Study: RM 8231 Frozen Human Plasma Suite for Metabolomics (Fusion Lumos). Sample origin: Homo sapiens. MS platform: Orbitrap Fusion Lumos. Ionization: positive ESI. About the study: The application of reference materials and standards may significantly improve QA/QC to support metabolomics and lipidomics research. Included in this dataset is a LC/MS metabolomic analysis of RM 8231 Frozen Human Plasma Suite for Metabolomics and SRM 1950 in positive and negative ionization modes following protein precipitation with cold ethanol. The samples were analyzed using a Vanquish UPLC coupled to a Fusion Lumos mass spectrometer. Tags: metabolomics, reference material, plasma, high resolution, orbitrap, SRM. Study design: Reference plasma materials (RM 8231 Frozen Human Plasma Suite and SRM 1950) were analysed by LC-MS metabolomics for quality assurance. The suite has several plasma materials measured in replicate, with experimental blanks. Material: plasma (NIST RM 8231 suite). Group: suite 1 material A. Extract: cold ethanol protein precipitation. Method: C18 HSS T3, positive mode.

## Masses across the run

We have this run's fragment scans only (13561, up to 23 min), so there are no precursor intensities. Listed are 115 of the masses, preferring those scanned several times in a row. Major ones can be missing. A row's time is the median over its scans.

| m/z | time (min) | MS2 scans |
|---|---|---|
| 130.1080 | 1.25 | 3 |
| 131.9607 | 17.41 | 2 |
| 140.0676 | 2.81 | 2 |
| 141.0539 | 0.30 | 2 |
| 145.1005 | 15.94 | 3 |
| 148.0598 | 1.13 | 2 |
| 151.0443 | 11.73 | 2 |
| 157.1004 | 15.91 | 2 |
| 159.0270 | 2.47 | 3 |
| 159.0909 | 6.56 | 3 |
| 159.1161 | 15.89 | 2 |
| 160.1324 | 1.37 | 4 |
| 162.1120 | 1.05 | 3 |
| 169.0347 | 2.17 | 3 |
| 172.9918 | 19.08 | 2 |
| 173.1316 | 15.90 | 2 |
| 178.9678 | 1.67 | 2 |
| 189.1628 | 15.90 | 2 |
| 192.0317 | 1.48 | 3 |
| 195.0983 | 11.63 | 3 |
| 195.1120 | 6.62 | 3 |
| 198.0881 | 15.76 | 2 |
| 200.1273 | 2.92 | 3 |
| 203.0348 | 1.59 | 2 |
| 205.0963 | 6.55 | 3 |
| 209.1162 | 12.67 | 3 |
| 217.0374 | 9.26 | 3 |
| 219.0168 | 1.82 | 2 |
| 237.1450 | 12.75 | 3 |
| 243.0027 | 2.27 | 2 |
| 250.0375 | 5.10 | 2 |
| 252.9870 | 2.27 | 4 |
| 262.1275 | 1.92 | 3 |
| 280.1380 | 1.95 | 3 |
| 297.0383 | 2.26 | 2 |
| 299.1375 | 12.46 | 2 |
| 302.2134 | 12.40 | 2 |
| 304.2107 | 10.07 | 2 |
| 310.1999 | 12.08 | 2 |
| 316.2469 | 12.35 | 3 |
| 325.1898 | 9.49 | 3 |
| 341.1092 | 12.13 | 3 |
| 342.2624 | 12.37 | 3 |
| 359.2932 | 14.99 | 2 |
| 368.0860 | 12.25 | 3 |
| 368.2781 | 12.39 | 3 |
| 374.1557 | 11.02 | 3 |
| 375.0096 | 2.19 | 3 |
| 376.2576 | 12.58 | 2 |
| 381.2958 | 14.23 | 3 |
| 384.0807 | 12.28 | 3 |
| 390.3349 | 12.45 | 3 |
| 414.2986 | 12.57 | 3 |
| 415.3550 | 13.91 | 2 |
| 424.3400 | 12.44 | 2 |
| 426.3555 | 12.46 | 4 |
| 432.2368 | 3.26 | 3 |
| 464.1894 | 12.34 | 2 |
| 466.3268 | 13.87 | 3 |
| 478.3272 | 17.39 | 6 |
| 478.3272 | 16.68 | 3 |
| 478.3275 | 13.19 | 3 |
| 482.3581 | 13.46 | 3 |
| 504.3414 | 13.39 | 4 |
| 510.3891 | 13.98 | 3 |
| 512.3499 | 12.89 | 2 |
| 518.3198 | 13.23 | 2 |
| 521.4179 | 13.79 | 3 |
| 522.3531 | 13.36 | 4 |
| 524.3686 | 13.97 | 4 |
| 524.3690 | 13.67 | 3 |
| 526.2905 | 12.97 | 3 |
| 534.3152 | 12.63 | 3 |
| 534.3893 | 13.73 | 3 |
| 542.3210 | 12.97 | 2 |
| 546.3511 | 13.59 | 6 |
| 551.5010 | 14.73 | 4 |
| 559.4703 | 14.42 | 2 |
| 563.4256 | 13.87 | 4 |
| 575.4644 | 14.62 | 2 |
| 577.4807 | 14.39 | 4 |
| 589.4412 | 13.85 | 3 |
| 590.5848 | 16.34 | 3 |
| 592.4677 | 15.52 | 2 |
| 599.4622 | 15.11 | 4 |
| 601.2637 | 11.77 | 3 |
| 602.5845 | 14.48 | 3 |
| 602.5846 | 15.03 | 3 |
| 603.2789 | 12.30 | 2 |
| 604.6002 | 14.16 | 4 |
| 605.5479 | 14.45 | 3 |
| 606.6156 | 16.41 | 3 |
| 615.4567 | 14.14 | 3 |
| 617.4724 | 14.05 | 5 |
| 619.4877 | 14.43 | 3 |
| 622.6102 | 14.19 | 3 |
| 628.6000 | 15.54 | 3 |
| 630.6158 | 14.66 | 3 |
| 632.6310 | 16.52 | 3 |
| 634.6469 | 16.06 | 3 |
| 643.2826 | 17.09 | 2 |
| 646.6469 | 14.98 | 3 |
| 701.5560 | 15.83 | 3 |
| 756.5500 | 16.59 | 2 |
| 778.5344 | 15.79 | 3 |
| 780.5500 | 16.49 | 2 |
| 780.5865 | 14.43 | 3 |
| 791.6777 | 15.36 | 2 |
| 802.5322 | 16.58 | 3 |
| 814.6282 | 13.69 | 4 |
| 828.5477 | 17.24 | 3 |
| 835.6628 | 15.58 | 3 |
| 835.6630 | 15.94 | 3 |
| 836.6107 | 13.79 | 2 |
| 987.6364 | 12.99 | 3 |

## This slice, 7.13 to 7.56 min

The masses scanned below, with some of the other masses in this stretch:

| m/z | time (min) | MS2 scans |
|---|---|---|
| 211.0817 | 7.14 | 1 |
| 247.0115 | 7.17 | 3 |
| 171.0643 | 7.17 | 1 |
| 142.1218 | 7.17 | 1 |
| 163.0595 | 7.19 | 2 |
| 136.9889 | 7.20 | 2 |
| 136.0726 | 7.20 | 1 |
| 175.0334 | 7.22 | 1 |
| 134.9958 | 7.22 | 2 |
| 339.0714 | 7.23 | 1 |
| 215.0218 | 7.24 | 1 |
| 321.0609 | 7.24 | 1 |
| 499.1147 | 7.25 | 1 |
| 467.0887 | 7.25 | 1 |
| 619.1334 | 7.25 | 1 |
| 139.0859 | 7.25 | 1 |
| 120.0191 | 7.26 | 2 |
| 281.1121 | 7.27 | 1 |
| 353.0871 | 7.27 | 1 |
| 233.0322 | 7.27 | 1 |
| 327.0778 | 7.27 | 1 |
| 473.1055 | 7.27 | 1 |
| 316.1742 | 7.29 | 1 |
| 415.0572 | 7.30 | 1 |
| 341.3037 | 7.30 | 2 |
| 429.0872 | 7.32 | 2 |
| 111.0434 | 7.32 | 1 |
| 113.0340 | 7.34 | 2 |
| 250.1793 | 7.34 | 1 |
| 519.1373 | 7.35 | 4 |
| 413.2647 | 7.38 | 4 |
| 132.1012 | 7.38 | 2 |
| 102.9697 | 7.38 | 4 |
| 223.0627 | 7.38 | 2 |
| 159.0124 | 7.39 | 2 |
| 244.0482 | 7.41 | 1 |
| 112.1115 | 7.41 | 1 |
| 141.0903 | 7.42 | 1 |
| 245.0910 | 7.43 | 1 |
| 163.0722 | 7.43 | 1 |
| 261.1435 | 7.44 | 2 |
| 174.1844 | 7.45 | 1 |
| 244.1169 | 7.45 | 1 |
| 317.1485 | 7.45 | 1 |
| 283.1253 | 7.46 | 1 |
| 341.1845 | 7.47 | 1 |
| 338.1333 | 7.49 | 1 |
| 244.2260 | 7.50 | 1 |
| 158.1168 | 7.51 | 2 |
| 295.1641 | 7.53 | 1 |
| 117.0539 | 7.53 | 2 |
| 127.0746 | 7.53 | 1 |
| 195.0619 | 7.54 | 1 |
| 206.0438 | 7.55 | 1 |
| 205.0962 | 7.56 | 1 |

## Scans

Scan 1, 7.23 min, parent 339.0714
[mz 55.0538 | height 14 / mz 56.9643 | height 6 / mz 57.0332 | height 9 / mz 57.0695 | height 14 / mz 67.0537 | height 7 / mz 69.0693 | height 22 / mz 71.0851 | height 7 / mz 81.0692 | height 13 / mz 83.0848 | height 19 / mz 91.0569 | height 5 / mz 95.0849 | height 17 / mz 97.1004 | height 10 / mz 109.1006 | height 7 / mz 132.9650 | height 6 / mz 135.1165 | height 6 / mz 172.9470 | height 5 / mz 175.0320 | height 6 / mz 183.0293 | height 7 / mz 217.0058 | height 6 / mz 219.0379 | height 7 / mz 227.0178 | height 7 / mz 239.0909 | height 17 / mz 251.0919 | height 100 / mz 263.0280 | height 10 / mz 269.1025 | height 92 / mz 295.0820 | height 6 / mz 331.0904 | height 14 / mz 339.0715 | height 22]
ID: Low-mass fragments fit 109.1006 C8H13+, 97.1004 C7H13+, 95.0849 C7H11+, 83.0848 C6H11+, 81.0692 C6H9+, 71.0851 C5H11+, 69.0693 C5H9+, 67.0537 C5H7+, 57.0695 C4H9+, 57.0332 C3H5O+, 55.0538 C4H7+.

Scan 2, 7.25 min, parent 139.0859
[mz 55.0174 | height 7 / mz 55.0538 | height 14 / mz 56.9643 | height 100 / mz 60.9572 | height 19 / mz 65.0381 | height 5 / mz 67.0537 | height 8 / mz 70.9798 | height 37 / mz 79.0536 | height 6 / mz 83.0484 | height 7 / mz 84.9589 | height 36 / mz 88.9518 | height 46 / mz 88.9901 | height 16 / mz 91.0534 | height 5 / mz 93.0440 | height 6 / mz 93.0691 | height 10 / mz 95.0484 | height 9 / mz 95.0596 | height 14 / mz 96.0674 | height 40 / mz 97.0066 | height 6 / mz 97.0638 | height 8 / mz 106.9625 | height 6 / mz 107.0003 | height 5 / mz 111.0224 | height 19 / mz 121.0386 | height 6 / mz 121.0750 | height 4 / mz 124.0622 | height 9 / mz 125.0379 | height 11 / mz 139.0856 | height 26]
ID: C7H11N2O+; most likely C7H10N2O as [M+H]+. No structure assigned. Much of the strong signal is not assigned to this ion.

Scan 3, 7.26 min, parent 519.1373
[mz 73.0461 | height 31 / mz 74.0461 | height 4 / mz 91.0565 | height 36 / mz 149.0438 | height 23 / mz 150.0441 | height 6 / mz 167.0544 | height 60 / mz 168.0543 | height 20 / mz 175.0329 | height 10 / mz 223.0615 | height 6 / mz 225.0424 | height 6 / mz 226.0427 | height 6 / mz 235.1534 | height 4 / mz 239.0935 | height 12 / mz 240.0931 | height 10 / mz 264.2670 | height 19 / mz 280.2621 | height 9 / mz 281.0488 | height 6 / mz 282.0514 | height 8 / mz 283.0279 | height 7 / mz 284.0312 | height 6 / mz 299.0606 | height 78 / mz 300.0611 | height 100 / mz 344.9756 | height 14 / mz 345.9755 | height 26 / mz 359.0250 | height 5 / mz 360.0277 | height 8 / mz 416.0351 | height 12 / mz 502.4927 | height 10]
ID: Reads as siloxane background ion. Confidence 0.95.

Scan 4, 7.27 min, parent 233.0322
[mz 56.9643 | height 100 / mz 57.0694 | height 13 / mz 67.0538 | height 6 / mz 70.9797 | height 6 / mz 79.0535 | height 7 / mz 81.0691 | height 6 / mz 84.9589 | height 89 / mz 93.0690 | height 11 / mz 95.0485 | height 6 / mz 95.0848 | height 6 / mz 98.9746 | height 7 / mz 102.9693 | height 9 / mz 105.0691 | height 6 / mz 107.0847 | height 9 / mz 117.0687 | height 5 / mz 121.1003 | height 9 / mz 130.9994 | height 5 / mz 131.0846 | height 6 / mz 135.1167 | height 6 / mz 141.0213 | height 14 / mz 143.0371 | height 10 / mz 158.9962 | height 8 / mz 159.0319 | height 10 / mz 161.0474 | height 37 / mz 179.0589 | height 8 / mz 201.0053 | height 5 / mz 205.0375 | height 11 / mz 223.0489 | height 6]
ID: Likely calcium adduct ion: CaC7H13O6+. Confidence 0.51.

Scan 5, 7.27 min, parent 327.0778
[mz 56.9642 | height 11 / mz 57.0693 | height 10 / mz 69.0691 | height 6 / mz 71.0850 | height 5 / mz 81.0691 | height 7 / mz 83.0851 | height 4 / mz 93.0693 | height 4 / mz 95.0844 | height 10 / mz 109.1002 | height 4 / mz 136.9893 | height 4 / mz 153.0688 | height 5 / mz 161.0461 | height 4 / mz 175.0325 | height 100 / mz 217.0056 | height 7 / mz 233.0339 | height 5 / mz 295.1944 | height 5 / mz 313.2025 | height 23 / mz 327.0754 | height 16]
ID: Ion formula probably C25H11O+. Possibly formed in the source. Much of the strong signal is not assigned to this ion.

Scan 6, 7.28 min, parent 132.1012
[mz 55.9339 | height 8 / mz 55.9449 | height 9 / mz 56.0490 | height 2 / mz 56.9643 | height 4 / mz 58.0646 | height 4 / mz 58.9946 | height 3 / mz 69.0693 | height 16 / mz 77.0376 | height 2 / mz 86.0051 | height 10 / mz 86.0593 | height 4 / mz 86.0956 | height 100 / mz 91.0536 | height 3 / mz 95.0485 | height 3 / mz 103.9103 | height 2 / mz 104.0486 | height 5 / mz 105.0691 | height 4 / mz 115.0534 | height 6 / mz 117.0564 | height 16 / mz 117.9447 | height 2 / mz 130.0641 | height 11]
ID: Tentatively Isoleucine, CCC(C)C(N)C(=O)O or a related isomer (C6H13NO2, [M+H]+). Confidence 0.53. Class: Carboxylic acids and derivatives.
Fragment ions: 86.0956 = C5H12N+ (CH2O2 lost) | 69.0693 = C5H9+ (CH5NO2 lost) | 58.0646 = C3H8N+ (C3H6O2 lost)

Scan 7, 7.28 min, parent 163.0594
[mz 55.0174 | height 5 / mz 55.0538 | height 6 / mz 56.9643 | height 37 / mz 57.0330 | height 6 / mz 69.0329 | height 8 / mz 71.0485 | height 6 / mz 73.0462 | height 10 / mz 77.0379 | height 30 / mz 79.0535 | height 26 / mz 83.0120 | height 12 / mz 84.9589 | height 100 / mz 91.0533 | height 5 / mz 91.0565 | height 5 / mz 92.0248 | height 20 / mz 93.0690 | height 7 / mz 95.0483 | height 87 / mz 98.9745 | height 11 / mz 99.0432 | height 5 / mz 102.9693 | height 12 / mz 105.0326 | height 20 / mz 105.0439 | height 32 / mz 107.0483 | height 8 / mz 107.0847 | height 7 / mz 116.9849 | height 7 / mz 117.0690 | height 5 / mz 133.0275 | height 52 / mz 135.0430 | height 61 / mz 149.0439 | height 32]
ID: Ion formula probably C6H11O5+.

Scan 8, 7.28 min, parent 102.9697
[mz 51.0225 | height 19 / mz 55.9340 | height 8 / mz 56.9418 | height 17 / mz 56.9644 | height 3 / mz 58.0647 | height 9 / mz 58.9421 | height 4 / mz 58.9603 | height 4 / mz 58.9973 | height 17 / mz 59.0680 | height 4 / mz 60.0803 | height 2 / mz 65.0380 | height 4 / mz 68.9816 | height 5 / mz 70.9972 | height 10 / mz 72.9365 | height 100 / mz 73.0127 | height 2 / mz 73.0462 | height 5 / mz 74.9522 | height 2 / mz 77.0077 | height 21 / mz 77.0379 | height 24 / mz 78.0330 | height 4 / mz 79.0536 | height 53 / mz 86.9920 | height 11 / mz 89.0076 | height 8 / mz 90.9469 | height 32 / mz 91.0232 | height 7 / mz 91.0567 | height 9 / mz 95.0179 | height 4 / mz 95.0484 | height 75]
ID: Unknown.

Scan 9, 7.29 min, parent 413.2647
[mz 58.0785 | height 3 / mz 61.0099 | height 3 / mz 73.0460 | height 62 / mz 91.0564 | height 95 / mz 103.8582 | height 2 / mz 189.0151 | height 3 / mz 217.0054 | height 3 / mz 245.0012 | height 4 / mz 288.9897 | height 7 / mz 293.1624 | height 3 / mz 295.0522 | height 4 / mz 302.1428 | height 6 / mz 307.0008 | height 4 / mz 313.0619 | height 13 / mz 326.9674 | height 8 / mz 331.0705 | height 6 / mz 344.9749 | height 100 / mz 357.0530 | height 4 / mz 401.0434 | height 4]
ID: The ion is C24H38NaO4+. This scan alone may not settle the call. Much of the strong signal is not assigned to this ion.

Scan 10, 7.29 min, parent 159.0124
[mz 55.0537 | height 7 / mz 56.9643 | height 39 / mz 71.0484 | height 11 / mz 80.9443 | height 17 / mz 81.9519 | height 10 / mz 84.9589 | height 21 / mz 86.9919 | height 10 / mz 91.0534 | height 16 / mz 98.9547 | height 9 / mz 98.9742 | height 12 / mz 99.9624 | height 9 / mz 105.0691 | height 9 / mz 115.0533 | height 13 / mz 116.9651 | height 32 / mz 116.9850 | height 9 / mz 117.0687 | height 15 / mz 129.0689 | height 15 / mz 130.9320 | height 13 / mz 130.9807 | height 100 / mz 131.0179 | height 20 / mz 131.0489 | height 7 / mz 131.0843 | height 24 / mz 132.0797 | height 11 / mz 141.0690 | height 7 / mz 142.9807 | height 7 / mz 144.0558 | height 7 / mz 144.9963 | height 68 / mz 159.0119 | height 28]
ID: Precursor loses CO to 131.0179, C2H4 to 130.9807, C3H6 to 116.9651. Low-mass fragments fit 55.0537 C4H7+.

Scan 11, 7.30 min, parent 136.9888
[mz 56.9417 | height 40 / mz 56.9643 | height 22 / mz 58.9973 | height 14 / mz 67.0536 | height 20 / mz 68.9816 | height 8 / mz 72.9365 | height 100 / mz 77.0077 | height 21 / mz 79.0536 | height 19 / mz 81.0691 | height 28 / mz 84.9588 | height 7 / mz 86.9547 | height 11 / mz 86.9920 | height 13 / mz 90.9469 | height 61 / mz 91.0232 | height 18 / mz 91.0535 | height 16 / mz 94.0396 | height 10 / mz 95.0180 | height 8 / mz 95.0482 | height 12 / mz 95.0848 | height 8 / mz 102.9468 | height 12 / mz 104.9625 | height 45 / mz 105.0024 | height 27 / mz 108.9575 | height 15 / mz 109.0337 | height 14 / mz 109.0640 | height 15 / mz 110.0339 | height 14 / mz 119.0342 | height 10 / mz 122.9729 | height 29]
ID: Likely iron adduct ion: FeC2H9O3+. Confidence 0.97.

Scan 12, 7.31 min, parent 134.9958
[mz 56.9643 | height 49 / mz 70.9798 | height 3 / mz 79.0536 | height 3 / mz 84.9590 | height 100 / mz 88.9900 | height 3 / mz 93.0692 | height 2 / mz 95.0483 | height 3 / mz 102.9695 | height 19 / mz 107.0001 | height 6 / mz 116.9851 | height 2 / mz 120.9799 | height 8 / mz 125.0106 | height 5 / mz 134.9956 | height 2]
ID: Likely calcium adduct ion: CaC2H7O4+. Confidence 0.78.

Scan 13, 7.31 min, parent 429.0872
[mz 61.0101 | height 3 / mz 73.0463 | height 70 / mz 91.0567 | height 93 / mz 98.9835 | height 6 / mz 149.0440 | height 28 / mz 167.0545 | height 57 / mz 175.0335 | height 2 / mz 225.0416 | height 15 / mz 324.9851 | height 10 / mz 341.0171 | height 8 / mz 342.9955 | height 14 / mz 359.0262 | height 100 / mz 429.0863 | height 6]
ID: Reads as siloxane background ion. Confidence 0.95.

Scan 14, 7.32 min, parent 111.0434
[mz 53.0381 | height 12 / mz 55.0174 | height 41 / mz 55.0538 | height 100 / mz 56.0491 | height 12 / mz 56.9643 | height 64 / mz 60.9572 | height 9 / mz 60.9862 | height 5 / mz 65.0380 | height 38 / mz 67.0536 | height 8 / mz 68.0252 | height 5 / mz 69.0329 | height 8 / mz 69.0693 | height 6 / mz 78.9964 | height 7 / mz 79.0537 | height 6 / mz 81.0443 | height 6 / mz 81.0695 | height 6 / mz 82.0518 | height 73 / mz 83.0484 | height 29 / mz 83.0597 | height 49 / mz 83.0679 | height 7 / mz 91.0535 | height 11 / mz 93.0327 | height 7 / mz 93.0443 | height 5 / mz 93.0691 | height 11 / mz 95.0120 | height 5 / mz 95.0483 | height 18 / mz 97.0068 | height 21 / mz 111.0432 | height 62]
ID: C6H7O2+; most likely C6H6O2 as [M+H]+. No structure assigned.

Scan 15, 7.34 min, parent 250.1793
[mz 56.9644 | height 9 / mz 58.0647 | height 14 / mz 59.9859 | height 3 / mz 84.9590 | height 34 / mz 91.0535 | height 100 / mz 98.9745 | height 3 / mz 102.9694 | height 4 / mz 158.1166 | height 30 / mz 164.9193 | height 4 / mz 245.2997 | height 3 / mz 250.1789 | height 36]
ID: C15H24NO2+; most likely C15H24NO2 as [M]+. No structure assigned. Confidence 0.88. Class: Benzene and substituted derivatives.
Possible structures for C15H24NO2 [M]+ (probability): C[N+](C)(CCCCCC(=O)O)Cc1ccccc1 (in silico), p=23% | none of these, p=77%
Fragment ions: 250.1789 = precursor | 158.1166 = C8H16NO2+ (C7H8 lost) | 91.0535 = C7H7+ | 58.0647 = C3H8N+

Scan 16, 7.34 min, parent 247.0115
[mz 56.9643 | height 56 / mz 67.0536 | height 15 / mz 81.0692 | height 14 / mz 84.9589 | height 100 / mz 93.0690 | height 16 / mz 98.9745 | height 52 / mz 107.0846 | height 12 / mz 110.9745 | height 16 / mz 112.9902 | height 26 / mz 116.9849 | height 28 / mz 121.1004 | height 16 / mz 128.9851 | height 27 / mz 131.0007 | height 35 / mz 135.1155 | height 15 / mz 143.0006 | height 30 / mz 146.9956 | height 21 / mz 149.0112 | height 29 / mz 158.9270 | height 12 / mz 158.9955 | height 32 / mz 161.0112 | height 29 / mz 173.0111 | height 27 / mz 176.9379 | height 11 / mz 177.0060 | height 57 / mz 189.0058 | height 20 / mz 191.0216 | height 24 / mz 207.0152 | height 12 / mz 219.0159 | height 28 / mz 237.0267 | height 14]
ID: Likely calcium adduct ion: CaC7H11O7+. Confidence 0.58.

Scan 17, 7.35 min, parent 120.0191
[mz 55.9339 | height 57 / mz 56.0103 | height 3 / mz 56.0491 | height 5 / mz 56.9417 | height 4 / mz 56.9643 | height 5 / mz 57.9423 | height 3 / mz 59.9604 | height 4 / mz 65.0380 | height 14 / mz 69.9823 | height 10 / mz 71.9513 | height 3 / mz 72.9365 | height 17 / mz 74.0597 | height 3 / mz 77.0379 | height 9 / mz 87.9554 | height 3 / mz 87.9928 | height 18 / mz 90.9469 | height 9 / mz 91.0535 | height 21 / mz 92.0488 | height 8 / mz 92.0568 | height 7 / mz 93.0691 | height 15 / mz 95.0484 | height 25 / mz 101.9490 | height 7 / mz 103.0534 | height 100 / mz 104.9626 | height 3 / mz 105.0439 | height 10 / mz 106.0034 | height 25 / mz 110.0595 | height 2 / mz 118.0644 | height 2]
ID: Precursor loses CH4O to 87.9928. Low-mass fragments fit 65.0380 C5H5+, 56.0491 C3H6N+.

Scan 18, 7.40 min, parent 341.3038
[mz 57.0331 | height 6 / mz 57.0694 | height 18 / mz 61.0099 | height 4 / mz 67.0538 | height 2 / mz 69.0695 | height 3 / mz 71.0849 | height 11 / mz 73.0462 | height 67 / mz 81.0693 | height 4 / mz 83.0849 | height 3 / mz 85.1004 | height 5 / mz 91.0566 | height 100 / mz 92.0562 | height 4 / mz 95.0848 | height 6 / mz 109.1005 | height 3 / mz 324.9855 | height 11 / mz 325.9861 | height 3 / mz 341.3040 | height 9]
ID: The ion is C21H41O3+. This scan alone may not settle the call. Much of the strong signal is not assigned to this ion.

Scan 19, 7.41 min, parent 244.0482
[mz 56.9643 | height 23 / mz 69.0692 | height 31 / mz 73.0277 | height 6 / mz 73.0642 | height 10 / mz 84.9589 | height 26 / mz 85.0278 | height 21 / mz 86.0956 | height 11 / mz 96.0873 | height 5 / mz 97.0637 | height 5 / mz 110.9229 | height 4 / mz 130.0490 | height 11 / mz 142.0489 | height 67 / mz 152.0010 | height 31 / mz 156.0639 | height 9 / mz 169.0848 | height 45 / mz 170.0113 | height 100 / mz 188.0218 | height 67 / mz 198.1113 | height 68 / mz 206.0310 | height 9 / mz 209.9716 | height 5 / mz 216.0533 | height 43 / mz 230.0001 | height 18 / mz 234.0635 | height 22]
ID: Precursor loses CO to 216.0533. Low-mass fragments fit 142.0489 C6H8NO3+, 130.0490 C5H8NO3+, 97.0637 C6H9O+, 86.0956 C5H12N+, 85.0278 C4H5O2+, 73.0642 C4H9O+, 73.0277 C3H5O2+, 69.0692 C5H9+.

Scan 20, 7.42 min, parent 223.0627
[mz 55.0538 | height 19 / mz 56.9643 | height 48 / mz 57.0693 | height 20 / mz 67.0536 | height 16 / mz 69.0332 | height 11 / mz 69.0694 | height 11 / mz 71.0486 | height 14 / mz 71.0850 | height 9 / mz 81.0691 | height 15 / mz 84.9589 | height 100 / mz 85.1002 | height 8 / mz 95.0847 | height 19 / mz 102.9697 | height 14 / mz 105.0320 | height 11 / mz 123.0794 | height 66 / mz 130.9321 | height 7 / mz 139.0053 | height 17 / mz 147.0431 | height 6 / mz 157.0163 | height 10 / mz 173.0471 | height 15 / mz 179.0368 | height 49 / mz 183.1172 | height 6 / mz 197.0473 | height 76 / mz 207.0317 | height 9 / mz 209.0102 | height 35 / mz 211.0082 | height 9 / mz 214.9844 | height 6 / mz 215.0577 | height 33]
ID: Likely calcium adduct ion: CaC10H15O3+. Confidence 0.51.

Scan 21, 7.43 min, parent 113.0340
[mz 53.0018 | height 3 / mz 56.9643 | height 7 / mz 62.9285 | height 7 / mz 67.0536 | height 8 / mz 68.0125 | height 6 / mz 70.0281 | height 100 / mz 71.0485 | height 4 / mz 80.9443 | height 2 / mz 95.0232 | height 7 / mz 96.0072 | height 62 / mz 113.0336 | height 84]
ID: Likely Uracil, O=c1cc[nH]c(=O)[nH]1 or a close isomer (C4H4N2O2, [M+H]+). Confidence 0.82. Class: Diazines.
Possible structures for C4H4N2O2 [M+H]+ (probability): Uracil, O=c1cc[nH]c(=O)[nH]1, p=30% | none of these, p=70%
Fragment ions: 113.0336 = precursor | 96.0072 = C4H2NO2+ (NH3 lost) | 95.0232 = C4H3N2O+ (H2O lost) | 70.0281 = C3H4NO+ (HNCO lost) | 68.0125 = C3H2NO+ (CH3NO lost)

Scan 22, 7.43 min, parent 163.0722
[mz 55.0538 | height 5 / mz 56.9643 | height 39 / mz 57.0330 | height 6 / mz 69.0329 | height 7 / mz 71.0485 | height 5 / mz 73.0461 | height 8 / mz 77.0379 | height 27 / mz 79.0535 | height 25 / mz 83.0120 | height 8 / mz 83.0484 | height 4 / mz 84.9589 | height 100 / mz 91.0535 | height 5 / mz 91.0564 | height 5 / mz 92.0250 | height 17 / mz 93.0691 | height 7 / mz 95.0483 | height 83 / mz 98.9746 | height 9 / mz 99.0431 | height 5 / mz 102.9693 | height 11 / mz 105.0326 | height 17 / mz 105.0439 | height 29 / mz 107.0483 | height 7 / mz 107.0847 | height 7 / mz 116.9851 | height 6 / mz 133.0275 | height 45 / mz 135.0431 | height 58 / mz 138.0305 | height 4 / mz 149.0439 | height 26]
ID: The ion is C8H12NaO2+. This ion alone may not settle the call.

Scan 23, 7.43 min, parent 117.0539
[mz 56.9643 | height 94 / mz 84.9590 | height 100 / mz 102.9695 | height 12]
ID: Ion formula probably C5H9O3+. This spectrum alone may not be enough to confirm it. Much of the strong signal is not assigned to this ion.

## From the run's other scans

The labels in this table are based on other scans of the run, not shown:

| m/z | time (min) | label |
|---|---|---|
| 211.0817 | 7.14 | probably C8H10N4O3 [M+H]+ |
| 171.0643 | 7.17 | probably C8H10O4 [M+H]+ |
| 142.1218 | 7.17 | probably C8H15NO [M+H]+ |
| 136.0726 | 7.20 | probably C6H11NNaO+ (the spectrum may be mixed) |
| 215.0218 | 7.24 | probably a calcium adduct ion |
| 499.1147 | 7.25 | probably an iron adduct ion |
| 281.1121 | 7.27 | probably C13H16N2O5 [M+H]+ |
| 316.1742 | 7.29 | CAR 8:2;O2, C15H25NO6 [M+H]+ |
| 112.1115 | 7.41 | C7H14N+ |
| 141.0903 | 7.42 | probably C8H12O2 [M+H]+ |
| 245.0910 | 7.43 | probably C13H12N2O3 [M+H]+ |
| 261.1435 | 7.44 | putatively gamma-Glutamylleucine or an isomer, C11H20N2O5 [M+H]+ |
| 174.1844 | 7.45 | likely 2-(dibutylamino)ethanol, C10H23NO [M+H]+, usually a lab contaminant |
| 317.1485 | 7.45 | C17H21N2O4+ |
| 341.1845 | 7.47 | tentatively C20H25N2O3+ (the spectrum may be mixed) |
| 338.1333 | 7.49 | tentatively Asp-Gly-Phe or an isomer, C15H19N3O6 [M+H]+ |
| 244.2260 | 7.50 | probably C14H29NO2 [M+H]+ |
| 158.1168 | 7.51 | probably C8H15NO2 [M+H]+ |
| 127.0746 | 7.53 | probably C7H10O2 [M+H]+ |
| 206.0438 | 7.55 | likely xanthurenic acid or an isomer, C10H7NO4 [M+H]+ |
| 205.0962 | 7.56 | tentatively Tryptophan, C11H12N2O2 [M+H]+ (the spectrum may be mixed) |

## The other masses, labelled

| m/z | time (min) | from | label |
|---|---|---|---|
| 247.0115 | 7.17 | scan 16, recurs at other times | probably a calcium adduct ion (perhaps background, or a peak's tail) |
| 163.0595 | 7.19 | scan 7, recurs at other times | tentatively C6H11O5+ (perhaps background, or a peak's tail) |
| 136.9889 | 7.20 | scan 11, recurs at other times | probably an iron adduct ion (perhaps background, or a peak's tail) |
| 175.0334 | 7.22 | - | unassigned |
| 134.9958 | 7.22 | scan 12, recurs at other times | probably a calcium adduct ion (perhaps background, or a peak's tail) |
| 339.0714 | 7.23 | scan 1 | unassigned |
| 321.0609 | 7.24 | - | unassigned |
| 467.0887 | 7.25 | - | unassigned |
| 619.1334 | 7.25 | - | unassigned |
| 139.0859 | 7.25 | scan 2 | probably C7H10N2O [M+H]+ (the spectrum may be mixed) |
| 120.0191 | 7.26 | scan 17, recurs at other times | unassigned (perhaps background, or a peak's tail) |
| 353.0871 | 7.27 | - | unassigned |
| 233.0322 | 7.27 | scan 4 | probably a calcium adduct ion |
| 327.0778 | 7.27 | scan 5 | tentatively C25H11O+ (the spectrum may be mixed) |
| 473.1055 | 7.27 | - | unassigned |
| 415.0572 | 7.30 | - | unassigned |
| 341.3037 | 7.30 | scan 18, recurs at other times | probably C21H41O3+ (the spectrum may be mixed) (perhaps background, or a peak's tail) |
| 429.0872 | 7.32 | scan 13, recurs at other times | probably a siloxane background ion (perhaps background, or a peak's tail) |
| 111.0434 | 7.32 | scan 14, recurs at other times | probably C6H6O2 [M+H]+ (perhaps background, or a peak's tail) |
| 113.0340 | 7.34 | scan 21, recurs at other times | likely Uracil or an isomer, C4H4N2O2 [M+H]+ (perhaps background, or a peak's tail) |
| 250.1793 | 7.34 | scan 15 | probably C15H24NO2 [M]+ |
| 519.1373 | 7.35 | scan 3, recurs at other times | probably a siloxane background ion (perhaps background, or a peak's tail) |
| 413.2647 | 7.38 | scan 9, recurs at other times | probably C24H38NaO4+ (the spectrum may be mixed) (perhaps background, or a peak's tail) |
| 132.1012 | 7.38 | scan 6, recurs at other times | tentatively Isoleucine or an isomer, C6H13NO2 [M+H]+ (perhaps background, or a peak's tail) |
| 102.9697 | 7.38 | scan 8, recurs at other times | unassigned (perhaps background, or a peak's tail) |
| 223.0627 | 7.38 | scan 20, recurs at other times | probably a calcium adduct ion (perhaps background, or a peak's tail) |
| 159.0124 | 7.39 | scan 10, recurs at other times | unassigned (perhaps background, or a peak's tail) |
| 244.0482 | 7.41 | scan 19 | unassigned |
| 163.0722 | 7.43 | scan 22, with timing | probably [M+Na]+ of the molecule that gives 141.0903 (C8H12O2) |
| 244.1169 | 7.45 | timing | probably [M+H-NH3]+ of the molecule that gives 261.1435 (putatively gamma-Glutamylleucine or an isomer) |
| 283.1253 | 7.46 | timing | probably [M+Na]+ of the molecule that gives 261.1435 (putatively gamma-Glutamylleucine or an isomer) |
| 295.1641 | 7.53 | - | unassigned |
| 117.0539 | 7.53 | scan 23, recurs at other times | tentatively C5H9O3+ (the spectrum may be mixed) (perhaps background, or a peak's tail) |
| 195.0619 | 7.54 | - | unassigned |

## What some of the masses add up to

- At 7.42 min, 2 masses probably come from one molecule, C8H12O2: 141.0903 [M+H]+ and 163.0722 [M+Na]+.
- At 7.44 min, 3 masses probably come from one molecule, putatively gamma-Glutamylleucine or an isomer (C11H20N2O5): 261.1435 [M+H]+, 283.1253 [M+Na]+ and 244.1169 [M+H-NH3]+.